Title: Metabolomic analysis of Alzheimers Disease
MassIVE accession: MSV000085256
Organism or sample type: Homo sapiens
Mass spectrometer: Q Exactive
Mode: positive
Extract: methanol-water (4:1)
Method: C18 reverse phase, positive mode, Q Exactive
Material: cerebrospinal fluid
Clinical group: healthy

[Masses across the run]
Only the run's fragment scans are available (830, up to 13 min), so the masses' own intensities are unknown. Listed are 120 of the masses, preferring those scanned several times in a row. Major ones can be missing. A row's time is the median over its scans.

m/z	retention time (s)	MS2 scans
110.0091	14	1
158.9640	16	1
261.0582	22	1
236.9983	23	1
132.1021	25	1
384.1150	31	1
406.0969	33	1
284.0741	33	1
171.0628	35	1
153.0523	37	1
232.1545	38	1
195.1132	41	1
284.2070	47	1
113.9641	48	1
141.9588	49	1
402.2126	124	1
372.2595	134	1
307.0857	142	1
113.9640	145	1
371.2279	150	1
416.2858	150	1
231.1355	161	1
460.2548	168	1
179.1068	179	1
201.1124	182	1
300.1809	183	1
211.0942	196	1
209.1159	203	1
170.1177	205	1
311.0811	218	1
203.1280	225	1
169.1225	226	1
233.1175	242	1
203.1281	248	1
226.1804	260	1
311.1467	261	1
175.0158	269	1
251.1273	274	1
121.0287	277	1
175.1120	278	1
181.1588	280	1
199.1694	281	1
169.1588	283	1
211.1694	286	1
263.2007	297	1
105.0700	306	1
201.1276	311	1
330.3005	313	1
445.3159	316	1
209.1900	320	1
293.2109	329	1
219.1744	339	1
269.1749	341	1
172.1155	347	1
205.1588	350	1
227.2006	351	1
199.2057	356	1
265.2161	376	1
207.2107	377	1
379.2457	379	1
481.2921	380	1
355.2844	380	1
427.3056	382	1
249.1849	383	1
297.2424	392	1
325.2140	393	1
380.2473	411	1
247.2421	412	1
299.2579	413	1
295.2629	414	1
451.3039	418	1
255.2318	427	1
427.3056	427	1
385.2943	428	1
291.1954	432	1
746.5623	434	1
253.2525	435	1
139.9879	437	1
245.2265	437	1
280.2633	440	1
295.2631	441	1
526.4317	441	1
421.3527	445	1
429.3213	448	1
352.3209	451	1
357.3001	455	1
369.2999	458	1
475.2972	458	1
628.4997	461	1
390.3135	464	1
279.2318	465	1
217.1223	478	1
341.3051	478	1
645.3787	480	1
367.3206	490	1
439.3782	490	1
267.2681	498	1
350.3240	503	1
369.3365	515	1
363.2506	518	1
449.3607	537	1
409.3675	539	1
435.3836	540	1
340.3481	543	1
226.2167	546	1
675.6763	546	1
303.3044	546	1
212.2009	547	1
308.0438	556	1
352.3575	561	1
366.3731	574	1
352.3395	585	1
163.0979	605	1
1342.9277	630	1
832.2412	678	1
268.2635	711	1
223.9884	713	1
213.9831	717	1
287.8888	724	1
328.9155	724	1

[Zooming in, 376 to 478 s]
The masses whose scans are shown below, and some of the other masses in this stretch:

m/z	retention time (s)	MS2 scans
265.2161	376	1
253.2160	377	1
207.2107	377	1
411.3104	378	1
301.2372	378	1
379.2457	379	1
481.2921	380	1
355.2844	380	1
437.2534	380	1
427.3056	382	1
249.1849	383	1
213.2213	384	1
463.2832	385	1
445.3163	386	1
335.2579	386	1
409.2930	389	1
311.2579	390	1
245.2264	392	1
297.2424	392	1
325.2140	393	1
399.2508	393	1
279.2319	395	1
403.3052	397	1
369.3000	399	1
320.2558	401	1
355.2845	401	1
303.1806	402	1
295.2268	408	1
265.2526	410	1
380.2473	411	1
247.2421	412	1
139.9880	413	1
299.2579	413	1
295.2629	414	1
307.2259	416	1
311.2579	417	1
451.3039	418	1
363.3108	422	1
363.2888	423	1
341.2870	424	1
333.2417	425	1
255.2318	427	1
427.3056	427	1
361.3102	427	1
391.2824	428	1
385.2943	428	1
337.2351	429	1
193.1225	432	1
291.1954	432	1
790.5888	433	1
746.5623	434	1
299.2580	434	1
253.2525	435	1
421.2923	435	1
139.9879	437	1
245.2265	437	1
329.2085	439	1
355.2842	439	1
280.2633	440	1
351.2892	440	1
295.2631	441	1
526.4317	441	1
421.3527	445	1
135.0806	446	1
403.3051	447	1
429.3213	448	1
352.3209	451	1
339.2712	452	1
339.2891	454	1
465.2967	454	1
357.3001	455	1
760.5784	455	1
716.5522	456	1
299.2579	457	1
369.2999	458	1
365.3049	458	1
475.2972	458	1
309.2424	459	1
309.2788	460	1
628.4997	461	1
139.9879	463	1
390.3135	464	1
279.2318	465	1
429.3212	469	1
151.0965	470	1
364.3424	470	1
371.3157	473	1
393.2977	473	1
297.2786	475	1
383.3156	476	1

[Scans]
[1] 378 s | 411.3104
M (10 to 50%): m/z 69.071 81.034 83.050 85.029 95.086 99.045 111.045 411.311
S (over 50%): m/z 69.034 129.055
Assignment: Tentatively Sorbitan monooleate, CCCCCCCCC=CCCCCCCCC(=O)OCC(O)C1OCC(O)C1O or a related isomer (C24H44O6, [M+H-H2O]+).
Peaks:
- 411.311: C24H43O5+ (precursor)
- 129.055: C6H9O3+
- 111.045: C6H7O2+
- 99.045: C5H7O2+
- 95.086: C7H11+
- 85.029: C4H5O2+
- 83.050: C5H7O+
- 81.034: C5H5O+
- 69.071: C5H9+
- 69.034: C4H5O+
Structure candidates, most likely first:
- Sorbitan monooleate, CCCCCCCCC=CCCCCCCCC(=O)OCC(O)C1OCC(O)C1O as [M+H-H2O]+: 0.42
- CCCCCCCCC=CCCCCCCCC(=O)OC1COC2C(O)COC12 as [M+H]+: 0.22
- CCCCCCCCC=CCCCCCCCC(=O)OC(CO)C1OCC(O)C1O as [M+H-H2O]+: 0.05
- not listed: 0.31

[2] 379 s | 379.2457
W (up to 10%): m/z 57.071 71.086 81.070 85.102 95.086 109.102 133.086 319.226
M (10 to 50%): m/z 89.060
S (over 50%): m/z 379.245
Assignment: Tentative composition C20H36NaO5+. Another ion of the same compound would help confirm this.
Peaks:
- 379.245: C20H36NaO5+ (precursor)
- 319.226: C18H32NaO3+ (loss of C2H4O2)
- 109.102: C8H13+
- 95.086: C7H11+
- 85.102: C6H13+
- 81.070: C6H9+
- 71.086: C5H11+
- 57.071: C4H9+

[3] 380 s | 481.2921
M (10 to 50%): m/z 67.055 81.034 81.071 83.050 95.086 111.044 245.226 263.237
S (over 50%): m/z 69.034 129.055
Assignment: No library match. Ranked ion formulas (unconfirmed): C23H46O8P+ 0.49. By mass alone: 129.055 C6H9O3+, 111.044 C6H7O2+, 95.086 C7H11+, 83.050 C5H7O+, 81.071 C6H9+, 81.034 C5H5O+, 69.034 C4H5O+, 67.055 C5H7+.

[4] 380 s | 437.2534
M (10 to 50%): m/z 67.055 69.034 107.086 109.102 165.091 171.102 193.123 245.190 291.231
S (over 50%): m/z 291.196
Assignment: Tentative composition C24H37O7+.
Peaks:
- 291.196: C18H27O3+
- 193.123: C12H17O2+
- 171.102: C9H15O3+
- 165.091: C10H13O2+
- 109.102: C8H13+
- 107.086: C8H11+
- 69.034: C4H5O+
- 67.055: C5H7+

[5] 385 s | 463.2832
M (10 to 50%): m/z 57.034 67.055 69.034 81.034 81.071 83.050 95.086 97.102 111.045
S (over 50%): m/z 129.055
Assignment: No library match. Ranked ion formulas (unconfirmed): C30H39O4+ 0.57; C23H44O7P+ 0.30. Under C30H39O4+: peaks explained: 129.055 C6H9O3+, 111.045 C6H7O2+, 97.102 C7H13+, 95.086 C7H11+, 83.050 C5H7O+, 81.071 C6H9+, 81.034 C5H5O+, 69.034 C4H5O+, 67.055 C5H7+, 57.034 C3H5O+.

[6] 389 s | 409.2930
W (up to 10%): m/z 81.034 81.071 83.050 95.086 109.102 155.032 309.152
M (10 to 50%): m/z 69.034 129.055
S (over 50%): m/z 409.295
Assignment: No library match. No confident formula. By mass alone: 109.102 C8H13+, 95.086 C7H11+, 83.050 C5H7O+, 81.071 C6H9+, 81.034 C5H5O+, 69.034 C4H5O+.

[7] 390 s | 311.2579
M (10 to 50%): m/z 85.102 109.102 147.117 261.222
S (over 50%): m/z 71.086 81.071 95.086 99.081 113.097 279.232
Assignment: A weak lead: FA 18:2;O methyl ester, C19H34O3, [M+H]+.
Peaks:
- 261.222: C18H29O+
- 147.117: C11H15+
- 113.097: C7H13O+
- 109.102: C8H13+
- 99.081: C6H11O+
- 95.086: C7H11+
- 85.102: C6H13+
- 81.071: C6H9+
- 71.086: C5H11+

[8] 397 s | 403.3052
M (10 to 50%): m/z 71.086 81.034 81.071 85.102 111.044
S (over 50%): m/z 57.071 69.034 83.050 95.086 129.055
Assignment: Tentatively Span 40, CCCCCCCCCCCCCCCC(=O)OCC(O)C1OCC(O)C1O or a related isomer (C22H42O6, [M+H]+). Class: Fatty Acyls.
Peaks:
- 129.055: C6H9O3+
- 111.044: C6H7O2+
- 95.086: C7H11+
- 85.102: C6H13+
- 83.050: C5H7O+
- 81.071: C6H9+
- 81.034: C5H5O+
- 71.086: C5H11+
- 69.034: C4H5O+
- 57.071: C4H9+

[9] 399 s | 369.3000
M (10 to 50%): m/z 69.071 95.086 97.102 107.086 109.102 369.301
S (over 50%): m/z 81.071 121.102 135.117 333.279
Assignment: Composition C22H41O4+; not identified further.
Peaks:
- 369.301: C22H41O4+ (precursor)
- 135.117: C10H15+
- 109.102: C8H13+
- 107.086: C8H11+
- 97.102: C7H13+
- 95.086: C7H11+
- 81.071: C6H9+
- 69.071: C5H9+

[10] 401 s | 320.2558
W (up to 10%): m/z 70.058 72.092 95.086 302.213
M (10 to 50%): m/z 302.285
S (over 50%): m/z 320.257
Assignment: Composition C18H35NNaO2+; not identified further. Another ion of the same compound would help confirm this.

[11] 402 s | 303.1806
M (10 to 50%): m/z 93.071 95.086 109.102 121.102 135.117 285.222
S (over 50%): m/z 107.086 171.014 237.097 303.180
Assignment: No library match. No confident formula. By mass alone: 135.117 C10H15+, 109.102 C8H13+, 107.086 C8H11+, 95.086 C7H11+, 93.071 C7H9+.

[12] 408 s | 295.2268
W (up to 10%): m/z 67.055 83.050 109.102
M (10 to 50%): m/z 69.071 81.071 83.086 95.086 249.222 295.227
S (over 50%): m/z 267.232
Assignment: Composition C18H31O3+; not identified further.

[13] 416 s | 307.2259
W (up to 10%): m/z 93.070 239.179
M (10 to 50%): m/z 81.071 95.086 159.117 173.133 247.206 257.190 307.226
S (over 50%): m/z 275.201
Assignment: Composition C19H31O3+; not identified further.

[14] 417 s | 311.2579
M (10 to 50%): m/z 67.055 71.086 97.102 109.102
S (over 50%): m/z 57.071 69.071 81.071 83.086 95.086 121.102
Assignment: A weak lead: MG 16:1, C19H36O4, [M+H-H2O]+.
Peaks:
- 109.102: C8H13+
- 97.102: C7H13+
- 95.086: C7H11+
- 83.086: C6H11+
- 81.071: C6H9+
- 71.086: C5H11+
- 69.071: C5H9+
- 67.055: C5H7+
- 57.071: C4H9+

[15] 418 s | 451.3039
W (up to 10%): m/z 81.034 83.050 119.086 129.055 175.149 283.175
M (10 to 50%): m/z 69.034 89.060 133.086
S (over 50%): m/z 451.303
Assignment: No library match. Ranked ion formulas (unconfirmed): C26H43O6+ 0.25. By mass alone: 133.086 C6H13O3+, 129.055 C6H9O3+, 119.086 C9H11+, 89.060 C4H9O2+, 83.050 C5H7O+, 81.034 C5H5O+, 69.034 C4H5O+. Possible markers: 133.086 (polyethylene glycol unit), 89.060 (polyethylene glycol unit).

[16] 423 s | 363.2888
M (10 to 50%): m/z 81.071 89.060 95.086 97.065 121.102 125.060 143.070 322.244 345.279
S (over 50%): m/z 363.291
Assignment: Tentative composition C23H39O3+.
Peaks:
- 363.291: C23H39O3+ (precursor)
- 345.279: C23H37O2+ (loss of H2O)
- 143.070: C7H11O3+
- 125.060: C7H9O2+
- 97.065: C6H9O+
- 95.086: C7H11+
- 81.071: C6H9+

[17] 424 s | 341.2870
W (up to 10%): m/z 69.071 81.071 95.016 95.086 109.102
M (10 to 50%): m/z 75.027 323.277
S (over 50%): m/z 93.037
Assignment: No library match. No confident formula. Precursor loses H2O to 323.277. By mass alone: 95.086 C7H11+, 81.071 C6H9+.

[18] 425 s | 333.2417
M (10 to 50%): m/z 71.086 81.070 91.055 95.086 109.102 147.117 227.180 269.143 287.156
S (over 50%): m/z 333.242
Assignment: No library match. No confident formula. By mass alone: 147.117 C11H15+, 109.102 C8H13+, 95.086 C7H11+, 91.055 C7H7+, 81.070 C6H9+, 71.086 C5H11+. Possible markers: 91.055 (benzyl or tropylium).

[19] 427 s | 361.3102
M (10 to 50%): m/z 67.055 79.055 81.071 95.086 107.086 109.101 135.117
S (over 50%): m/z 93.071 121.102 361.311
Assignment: Probably FA 24:4, C24H40O2, as [M+H]+.
Peaks:
- 361.311: C24H41O2+ (precursor)
- 135.117: C10H15+
- 109.101: C8H13+
- 107.086: C8H11+
- 95.086: C7H11+
- 93.071: C7H9+
- 81.071: C6H9+
- 79.055: C6H7+
- 67.055: C5H7+

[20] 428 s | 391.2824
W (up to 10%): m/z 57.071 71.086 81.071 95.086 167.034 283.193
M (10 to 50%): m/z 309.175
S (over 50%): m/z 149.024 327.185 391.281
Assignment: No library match. No confident formula. By mass alone: 95.086 C7H11+, 81.071 C6H9+, 71.086 C5H11+, 57.071 C4H9+.

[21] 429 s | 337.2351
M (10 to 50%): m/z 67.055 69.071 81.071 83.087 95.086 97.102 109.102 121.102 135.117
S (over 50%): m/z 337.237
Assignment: Tentative composition C18H34NaO4+.
Peaks:
- 337.237: C18H34NaO4+ (precursor)
- 135.117: C10H15+
- 109.102: C8H13+
- 97.102: C7H13+
- 95.086: C7H11+
- 83.087: C6H11+
- 81.071: C6H9+
- 69.071: C5H9+
- 67.055: C5H7+

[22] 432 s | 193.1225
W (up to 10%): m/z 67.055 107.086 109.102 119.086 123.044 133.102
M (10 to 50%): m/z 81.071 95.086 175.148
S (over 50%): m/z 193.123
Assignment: Composition C12H17O2+; not identified further.
Peaks:
- 193.123: C12H17O2+ (precursor)
- 133.102: C10H13+ (loss of C2H4O2)
- 123.044: C7H7O2+ (loss of C5H10)
- 119.086: C9H11+ (loss of C3H6O2)
- 109.102: C8H13+ (loss of C4H4O2)
- 107.086: C8H11+ (loss of C4H6O2)
- 95.086: C7H11+ (loss of C5H6O2)
- 81.071: C6H9+
- 67.055: C5H7+

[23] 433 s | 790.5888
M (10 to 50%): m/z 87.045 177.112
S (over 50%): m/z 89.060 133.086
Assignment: Tentative composition C39H84NO14+.
Peaks:
- 177.112: C8H17O4+
- 133.086: C6H13O3+
- 89.060: C4H9O2+
- 87.045: C4H7O2+
Structure candidates for C39H80O14 [M+NH4]+, most likely first:
- CCCCCCCCCCCCCOCCOCCOCCOCCOCCOCCOCCOCCOCCOCCOCCOCCOCCO: 0.47
- not listed: 0.53

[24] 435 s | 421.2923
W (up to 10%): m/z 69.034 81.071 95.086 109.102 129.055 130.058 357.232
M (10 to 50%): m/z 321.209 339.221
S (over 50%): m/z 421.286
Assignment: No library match. No confident formula. By mass alone: 129.055 C6H9O3+, 109.102 C8H13+, 95.086 C7H11+, 81.071 C6H9+, 69.034 C4H5O+.

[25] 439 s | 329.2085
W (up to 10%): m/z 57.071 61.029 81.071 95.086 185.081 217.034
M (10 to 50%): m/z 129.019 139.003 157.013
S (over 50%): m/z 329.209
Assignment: Composition C19H30NaO3+; not identified further. Another ion of the same compound would help confirm this.

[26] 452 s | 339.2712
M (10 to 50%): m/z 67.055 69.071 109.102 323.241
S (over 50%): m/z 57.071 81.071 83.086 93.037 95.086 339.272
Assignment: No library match. Ranked ion formulas (unconfirmed): C21H39OS+ 0.77. Under C21H39OS+: peaks explained: 323.241 C20H35OS+, 109.102 C8H13+, 95.086 C7H11+, 93.037 C3H9OS+, 83.086 C6H11+, 81.071 C6H9+, 69.071 C5H9+, 67.055 C5H7+, 57.071 C4H9+.

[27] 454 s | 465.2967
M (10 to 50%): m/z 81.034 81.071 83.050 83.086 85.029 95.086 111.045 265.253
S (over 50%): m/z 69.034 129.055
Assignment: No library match. Ranked ion formulas (unconfirmed): C23H46O7P+ 0.54; C25H41N2O6+ 0.41. The first would be C23H45O7P as [M+H]+. Under C23H46O7P+: fragments: 265.253 C18H33O+, 129.055 C6H9O3+, 111.045 C6H7O2+, 95.086 C7H11+, 85.029 C4H5O2+, 83.086 C6H11+, 83.050 C5H7O+, 81.071 C6H9+, 81.034 C5H5O+, 69.034 C4H5O+.

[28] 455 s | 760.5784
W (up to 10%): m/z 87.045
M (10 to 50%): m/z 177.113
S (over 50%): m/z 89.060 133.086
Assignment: Tentatively CCCCCCCCCCCCCCOCCOCCOCCOCCOCCOCCOCCOCCOCCOCCOCCOCCO or a related isomer (C38H78O13, [M+NH4]+).
Peaks:
- 177.113: C8H17O4+
- 133.086: C6H13O3+
- 89.060: C4H9O2+
- 87.045: C4H7O2+

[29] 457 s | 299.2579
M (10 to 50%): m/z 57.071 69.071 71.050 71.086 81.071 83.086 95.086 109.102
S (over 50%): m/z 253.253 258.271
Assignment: Tentatively 5-Ketostearic acid, CCCCCCCCCCCCCC(=O)CCCC(=O)O or a related isomer (C18H34O3, [M+H]+).
Peaks:
- 253.253: C17H33O+ (loss of CH2O2)
- 109.102: C8H13+
- 95.086: C7H11+
- 83.086: C6H11+
- 81.071: C6H9+
- 71.086: C5H11+
- 71.050: C4H7O+
- 69.071: C5H9+
- 57.071: C4H9+

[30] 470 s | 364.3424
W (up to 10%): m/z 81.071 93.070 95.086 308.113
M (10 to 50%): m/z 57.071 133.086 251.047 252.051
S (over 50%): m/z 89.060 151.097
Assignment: Tentative composition C20H46NO4+.
Peaks:
- 151.097: C6H15O4+
- 95.086: C7H11+
- 93.070: C7H9+
- 81.071: C6H9+
- 57.071: C4H9+
Structure candidates for C20H42O4 [M+NH4]+, most likely first:
- 2-[2-(2-tetradecoxyethoxy)ethoxy]ethanol, CCCCCCCCCCCCCCOCCOCCOCCO: 0.44
- 2-[2-(2-tetradecan-2-yloxyethoxy)ethoxy]ethanol, CCCCCCCCCCCCC(C)OCCOCCOCCO: 0.06
- not listed: 0.50

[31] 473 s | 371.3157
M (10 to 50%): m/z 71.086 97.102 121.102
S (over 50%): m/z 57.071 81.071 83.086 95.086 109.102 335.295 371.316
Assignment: [M+H]+ of C22H42O4; probably Docosanedioate, O=C(O)CCCCCCCCCCCCCCCCCCCCC(=O)O or a near isomer. Class: Fatty Acyls.
Peaks:
- 371.316: C22H43O4+ (precursor)
- 335.295: C22H39O2+ (loss of 2 H2O)
- 109.102: C8H13+
- 97.102: C7H13+
- 95.086: C7H11+
- 83.086: C6H11+
- 81.071: C6H9+
- 71.086: C5H11+
- 57.071: C4H9+

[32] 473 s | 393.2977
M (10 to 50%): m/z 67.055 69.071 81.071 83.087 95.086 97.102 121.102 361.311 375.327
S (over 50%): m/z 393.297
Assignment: Comes out with scan 31, and the two masses fit one molecule, C22H42O4, as [M+H]+ there and [M+Na]+ here. The ion is then C22H42NaO4+.
Peaks:
- 393.297: C22H42NaO4+ (precursor)
- 97.102: C7H13+
- 95.086: C7H11+
- 83.087: C6H11+
- 81.071: C6H9+
- 69.071: C5H9+
- 67.055: C5H7+
Structure candidates for C22H42O4 [M+Na]+, most likely first:
- Docosanedioate, O=C(O)CCCCCCCCCCCCCCCCCCCCC(=O)O: 0.18
- not listed: 0.82

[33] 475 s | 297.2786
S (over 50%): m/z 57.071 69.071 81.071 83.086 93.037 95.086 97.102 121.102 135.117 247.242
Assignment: A weak lead: FA 18:1 methyl ester, C19H36O2, [M+H]+.
Peaks:
- 247.242: C18H31+
- 135.117: C10H15+
- 97.102: C7H13+
- 95.086: C7H11+
- 83.086: C6H11+
- 81.071: C6H9+
- 69.071: C5H9+
- 57.071: C4H9+

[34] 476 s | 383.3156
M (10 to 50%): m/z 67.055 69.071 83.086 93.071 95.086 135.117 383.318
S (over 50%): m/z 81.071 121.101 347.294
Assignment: Composition C23H43O4+; not identified further.
Peaks:
- 383.318: C23H43O4+ (precursor)
- 135.117: C10H15+
- 95.086: C7H11+
- 93.071: C7H9+
- 83.086: C6H11+
- 81.071: C6H9+
- 69.071: C5H9+
- 67.055: C5H7+
Structure candidates for C23H42O4 [M+H]+, most likely first:
- [(E,2S)-2-hydroxy-4-oxohenicos-12-enyl] acetate, CCCCCCCCC=CCCCCCCCC(=O)CC(O)COC(C)=O: 0.10
- not listed: 0.90

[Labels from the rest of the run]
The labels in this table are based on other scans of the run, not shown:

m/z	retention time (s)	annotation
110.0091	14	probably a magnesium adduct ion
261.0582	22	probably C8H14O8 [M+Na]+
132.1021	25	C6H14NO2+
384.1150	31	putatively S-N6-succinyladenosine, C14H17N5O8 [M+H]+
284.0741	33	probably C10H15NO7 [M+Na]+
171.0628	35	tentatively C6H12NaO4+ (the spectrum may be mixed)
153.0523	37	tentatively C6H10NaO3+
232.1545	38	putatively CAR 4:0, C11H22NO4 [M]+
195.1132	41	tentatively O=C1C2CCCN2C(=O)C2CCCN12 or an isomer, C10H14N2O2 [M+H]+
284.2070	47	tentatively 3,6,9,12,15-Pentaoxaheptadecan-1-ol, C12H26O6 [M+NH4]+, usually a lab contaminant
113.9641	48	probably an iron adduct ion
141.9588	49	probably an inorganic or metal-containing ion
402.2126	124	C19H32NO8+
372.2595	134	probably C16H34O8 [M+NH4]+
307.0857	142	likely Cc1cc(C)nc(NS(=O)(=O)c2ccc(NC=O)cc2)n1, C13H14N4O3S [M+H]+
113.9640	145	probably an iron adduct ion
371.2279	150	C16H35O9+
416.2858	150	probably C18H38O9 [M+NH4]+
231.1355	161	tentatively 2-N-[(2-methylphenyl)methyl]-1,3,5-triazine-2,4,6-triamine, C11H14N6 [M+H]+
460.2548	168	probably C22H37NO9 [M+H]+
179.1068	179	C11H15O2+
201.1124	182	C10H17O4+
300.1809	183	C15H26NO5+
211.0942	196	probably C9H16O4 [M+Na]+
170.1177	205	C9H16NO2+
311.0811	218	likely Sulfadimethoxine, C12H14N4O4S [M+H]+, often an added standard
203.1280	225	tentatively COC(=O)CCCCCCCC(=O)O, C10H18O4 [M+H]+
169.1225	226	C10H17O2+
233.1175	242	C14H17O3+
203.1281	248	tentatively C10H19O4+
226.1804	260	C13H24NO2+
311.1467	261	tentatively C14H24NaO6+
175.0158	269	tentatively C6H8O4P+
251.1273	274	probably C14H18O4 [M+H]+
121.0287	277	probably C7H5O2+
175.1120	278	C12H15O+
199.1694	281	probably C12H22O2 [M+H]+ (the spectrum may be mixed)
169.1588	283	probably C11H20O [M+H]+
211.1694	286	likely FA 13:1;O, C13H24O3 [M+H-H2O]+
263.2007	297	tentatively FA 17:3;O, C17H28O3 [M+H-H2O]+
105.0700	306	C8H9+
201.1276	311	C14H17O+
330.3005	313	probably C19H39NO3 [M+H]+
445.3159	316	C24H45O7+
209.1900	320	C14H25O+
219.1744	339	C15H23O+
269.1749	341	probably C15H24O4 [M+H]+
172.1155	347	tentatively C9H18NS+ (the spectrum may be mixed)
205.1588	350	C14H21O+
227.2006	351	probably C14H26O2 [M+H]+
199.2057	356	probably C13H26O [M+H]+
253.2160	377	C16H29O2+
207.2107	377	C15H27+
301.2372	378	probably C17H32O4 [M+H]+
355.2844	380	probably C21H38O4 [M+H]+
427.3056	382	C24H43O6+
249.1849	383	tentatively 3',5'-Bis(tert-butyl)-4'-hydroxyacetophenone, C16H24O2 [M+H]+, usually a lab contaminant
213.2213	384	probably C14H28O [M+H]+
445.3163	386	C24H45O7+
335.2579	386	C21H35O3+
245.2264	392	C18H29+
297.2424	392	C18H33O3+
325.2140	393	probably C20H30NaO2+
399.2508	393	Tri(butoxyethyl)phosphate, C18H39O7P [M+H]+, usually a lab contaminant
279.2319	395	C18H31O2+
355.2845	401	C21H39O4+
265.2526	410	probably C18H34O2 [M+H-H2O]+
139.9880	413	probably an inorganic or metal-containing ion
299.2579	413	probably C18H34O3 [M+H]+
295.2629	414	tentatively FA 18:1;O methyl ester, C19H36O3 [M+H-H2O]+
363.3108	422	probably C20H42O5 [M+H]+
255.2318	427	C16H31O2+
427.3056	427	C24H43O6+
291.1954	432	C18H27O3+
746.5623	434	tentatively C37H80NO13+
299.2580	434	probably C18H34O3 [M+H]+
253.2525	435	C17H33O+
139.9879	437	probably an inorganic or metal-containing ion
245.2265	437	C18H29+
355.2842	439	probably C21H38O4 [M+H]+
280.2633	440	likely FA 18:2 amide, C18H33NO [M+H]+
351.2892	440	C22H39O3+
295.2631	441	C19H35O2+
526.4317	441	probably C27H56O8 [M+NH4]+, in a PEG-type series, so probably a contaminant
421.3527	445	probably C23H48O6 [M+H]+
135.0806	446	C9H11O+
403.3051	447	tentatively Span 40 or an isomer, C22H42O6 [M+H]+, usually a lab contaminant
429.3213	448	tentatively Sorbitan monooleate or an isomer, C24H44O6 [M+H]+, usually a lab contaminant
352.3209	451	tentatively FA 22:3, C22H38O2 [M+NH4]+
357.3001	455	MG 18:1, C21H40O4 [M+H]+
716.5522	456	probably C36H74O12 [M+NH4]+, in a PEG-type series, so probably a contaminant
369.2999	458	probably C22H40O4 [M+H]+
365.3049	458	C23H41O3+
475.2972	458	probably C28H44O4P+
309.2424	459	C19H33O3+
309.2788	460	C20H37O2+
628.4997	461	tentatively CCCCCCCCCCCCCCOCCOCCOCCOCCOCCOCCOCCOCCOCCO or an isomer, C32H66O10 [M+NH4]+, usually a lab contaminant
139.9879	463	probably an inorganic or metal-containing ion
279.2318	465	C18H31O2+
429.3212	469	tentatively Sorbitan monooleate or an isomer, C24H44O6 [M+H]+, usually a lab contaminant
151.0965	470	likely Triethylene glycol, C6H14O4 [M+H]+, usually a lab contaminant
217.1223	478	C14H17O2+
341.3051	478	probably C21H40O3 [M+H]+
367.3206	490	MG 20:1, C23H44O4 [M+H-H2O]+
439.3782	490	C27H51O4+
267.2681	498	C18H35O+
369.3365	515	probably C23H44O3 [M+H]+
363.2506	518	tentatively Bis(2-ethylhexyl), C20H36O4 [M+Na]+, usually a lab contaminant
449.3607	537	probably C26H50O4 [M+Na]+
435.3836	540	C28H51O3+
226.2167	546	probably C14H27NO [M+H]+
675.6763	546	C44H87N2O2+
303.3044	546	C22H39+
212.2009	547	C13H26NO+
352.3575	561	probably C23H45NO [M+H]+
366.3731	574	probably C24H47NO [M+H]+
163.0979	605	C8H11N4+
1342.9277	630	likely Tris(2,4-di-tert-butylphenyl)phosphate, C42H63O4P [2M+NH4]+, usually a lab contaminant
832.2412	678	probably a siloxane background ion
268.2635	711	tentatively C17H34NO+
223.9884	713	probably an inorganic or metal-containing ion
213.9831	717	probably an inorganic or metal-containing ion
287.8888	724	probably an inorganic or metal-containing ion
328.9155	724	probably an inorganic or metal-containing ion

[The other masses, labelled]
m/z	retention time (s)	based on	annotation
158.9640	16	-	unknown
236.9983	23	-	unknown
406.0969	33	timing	probably [M+Na]+ of the molecule that gives 384.1150 (putatively S-N6-succinyladenosine)
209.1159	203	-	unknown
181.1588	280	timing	probably [M+H-H2O]+ of the molecule that gives 199.1694 (C12H22O2)
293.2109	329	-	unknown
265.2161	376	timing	probably [M+H-2H2O]+ of the molecule that gives 301.2372 (C17H32O4)
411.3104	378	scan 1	tentatively Sorbitan monooleate or an isomer, C24H44O6 [M+H-H2O]+, usually a lab contaminant
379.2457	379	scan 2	tentatively C20H36NaO5+
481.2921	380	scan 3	unknown
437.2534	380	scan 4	tentatively C24H37O7+
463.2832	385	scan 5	unknown
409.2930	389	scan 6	unknown
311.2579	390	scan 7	tentatively FA 18:2;O methyl ester, C19H34O3 [M+H]+
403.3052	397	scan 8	tentatively Span 40 or an isomer, C22H42O6 [M+H]+, usually a lab contaminant
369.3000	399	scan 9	C22H41O4+
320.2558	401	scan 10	probably C18H35NNaO2+
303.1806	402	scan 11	unknown
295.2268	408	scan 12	probably C18H31O3+
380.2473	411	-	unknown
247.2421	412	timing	probably [M+H-2H2O]+ of the molecule that gives 265.2526 (C18H34O2)
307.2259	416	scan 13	probably C19H31O3+
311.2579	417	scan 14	tentatively MG 16:1, C19H36O4 [M+H-H2O]+
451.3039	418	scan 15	unknown
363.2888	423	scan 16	tentatively C23H39O3+
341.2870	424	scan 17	unknown
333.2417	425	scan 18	unknown
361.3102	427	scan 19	likely FA 24:4, C24H40O2 [M+H]+
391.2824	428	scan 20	unknown
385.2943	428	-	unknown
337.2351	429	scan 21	tentatively C18H34NaO4+
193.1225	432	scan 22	C12H17O2+
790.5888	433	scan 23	tentatively C39H84NO14+
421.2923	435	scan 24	unknown
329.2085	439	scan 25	probably C19H30NaO3+
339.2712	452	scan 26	unknown
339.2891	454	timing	probably [M+H-H2O]+ of the molecule that gives 357.3001 (MG 18:1)
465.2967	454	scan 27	unknown
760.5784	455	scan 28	tentatively CCCCCCCCCCCCCCOCCOCCOCCOCCOCCOCCOCCOCCOCCOCCOCCOCCO or an isomer, C38H78O13 [M+NH4]+, usually a lab contaminant
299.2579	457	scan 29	tentatively 5-Ketostearic acid or an isomer, C18H34O3 [M+H]+
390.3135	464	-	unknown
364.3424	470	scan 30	tentatively C20H46NO4+
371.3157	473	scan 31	likely Docosanedioate or an isomer, C22H42O4 [M+H]+
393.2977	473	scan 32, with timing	probably [M+Na]+ of the molecule that gives 371.3157 (likely Docosanedioate or an isomer)
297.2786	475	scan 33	tentatively FA 18:1 methyl ester, C19H36O2 [M+H]+
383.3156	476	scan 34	C23H43O4+
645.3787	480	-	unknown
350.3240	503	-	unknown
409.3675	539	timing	probably [M+H-H2O]+ of the molecule that gives 449.3607 (C26H50O4)
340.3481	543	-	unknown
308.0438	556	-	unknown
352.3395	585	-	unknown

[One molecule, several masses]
- At 31 s, 2 masses probably come from one molecule, putatively S-N6-succinyladenosine (C14H17N5O8): 384.1150 [M+H]+ and 406.0969 [M+Na]+.
- At 281 s, 2 masses probably come from one molecule, C12H22O2: 199.1694 [M+H]+ and 181.1588 [M+H-H2O]+.
- At 378 s, 2 masses probably come from one molecule, C17H32O4: 301.2372 [M+H]+ and 265.2161 [M+H-2H2O]+.
- At 410 s, 2 masses probably come from one molecule, C18H34O2: 265.2526 [M+H-H2O]+ and 247.2421 [M+H-2H2O]+.
- At 455 s, 2 masses probably come from one molecule, MG 18:1 (C21H40O4): 357.3001 [M+H]+ and 339.2891 [M+H-H2O]+.
- At 473 s, 2 masses probably come from one molecule, likely Docosanedioate or an isomer (C22H42O4): 371.3157 [M+H]+ and 393.2977 [M+Na]+.
- At 537 s, 2 masses probably come from one molecule, C26H50O4: 449.3607 [M+Na]+ and 409.3675 [M+H-H2O]+.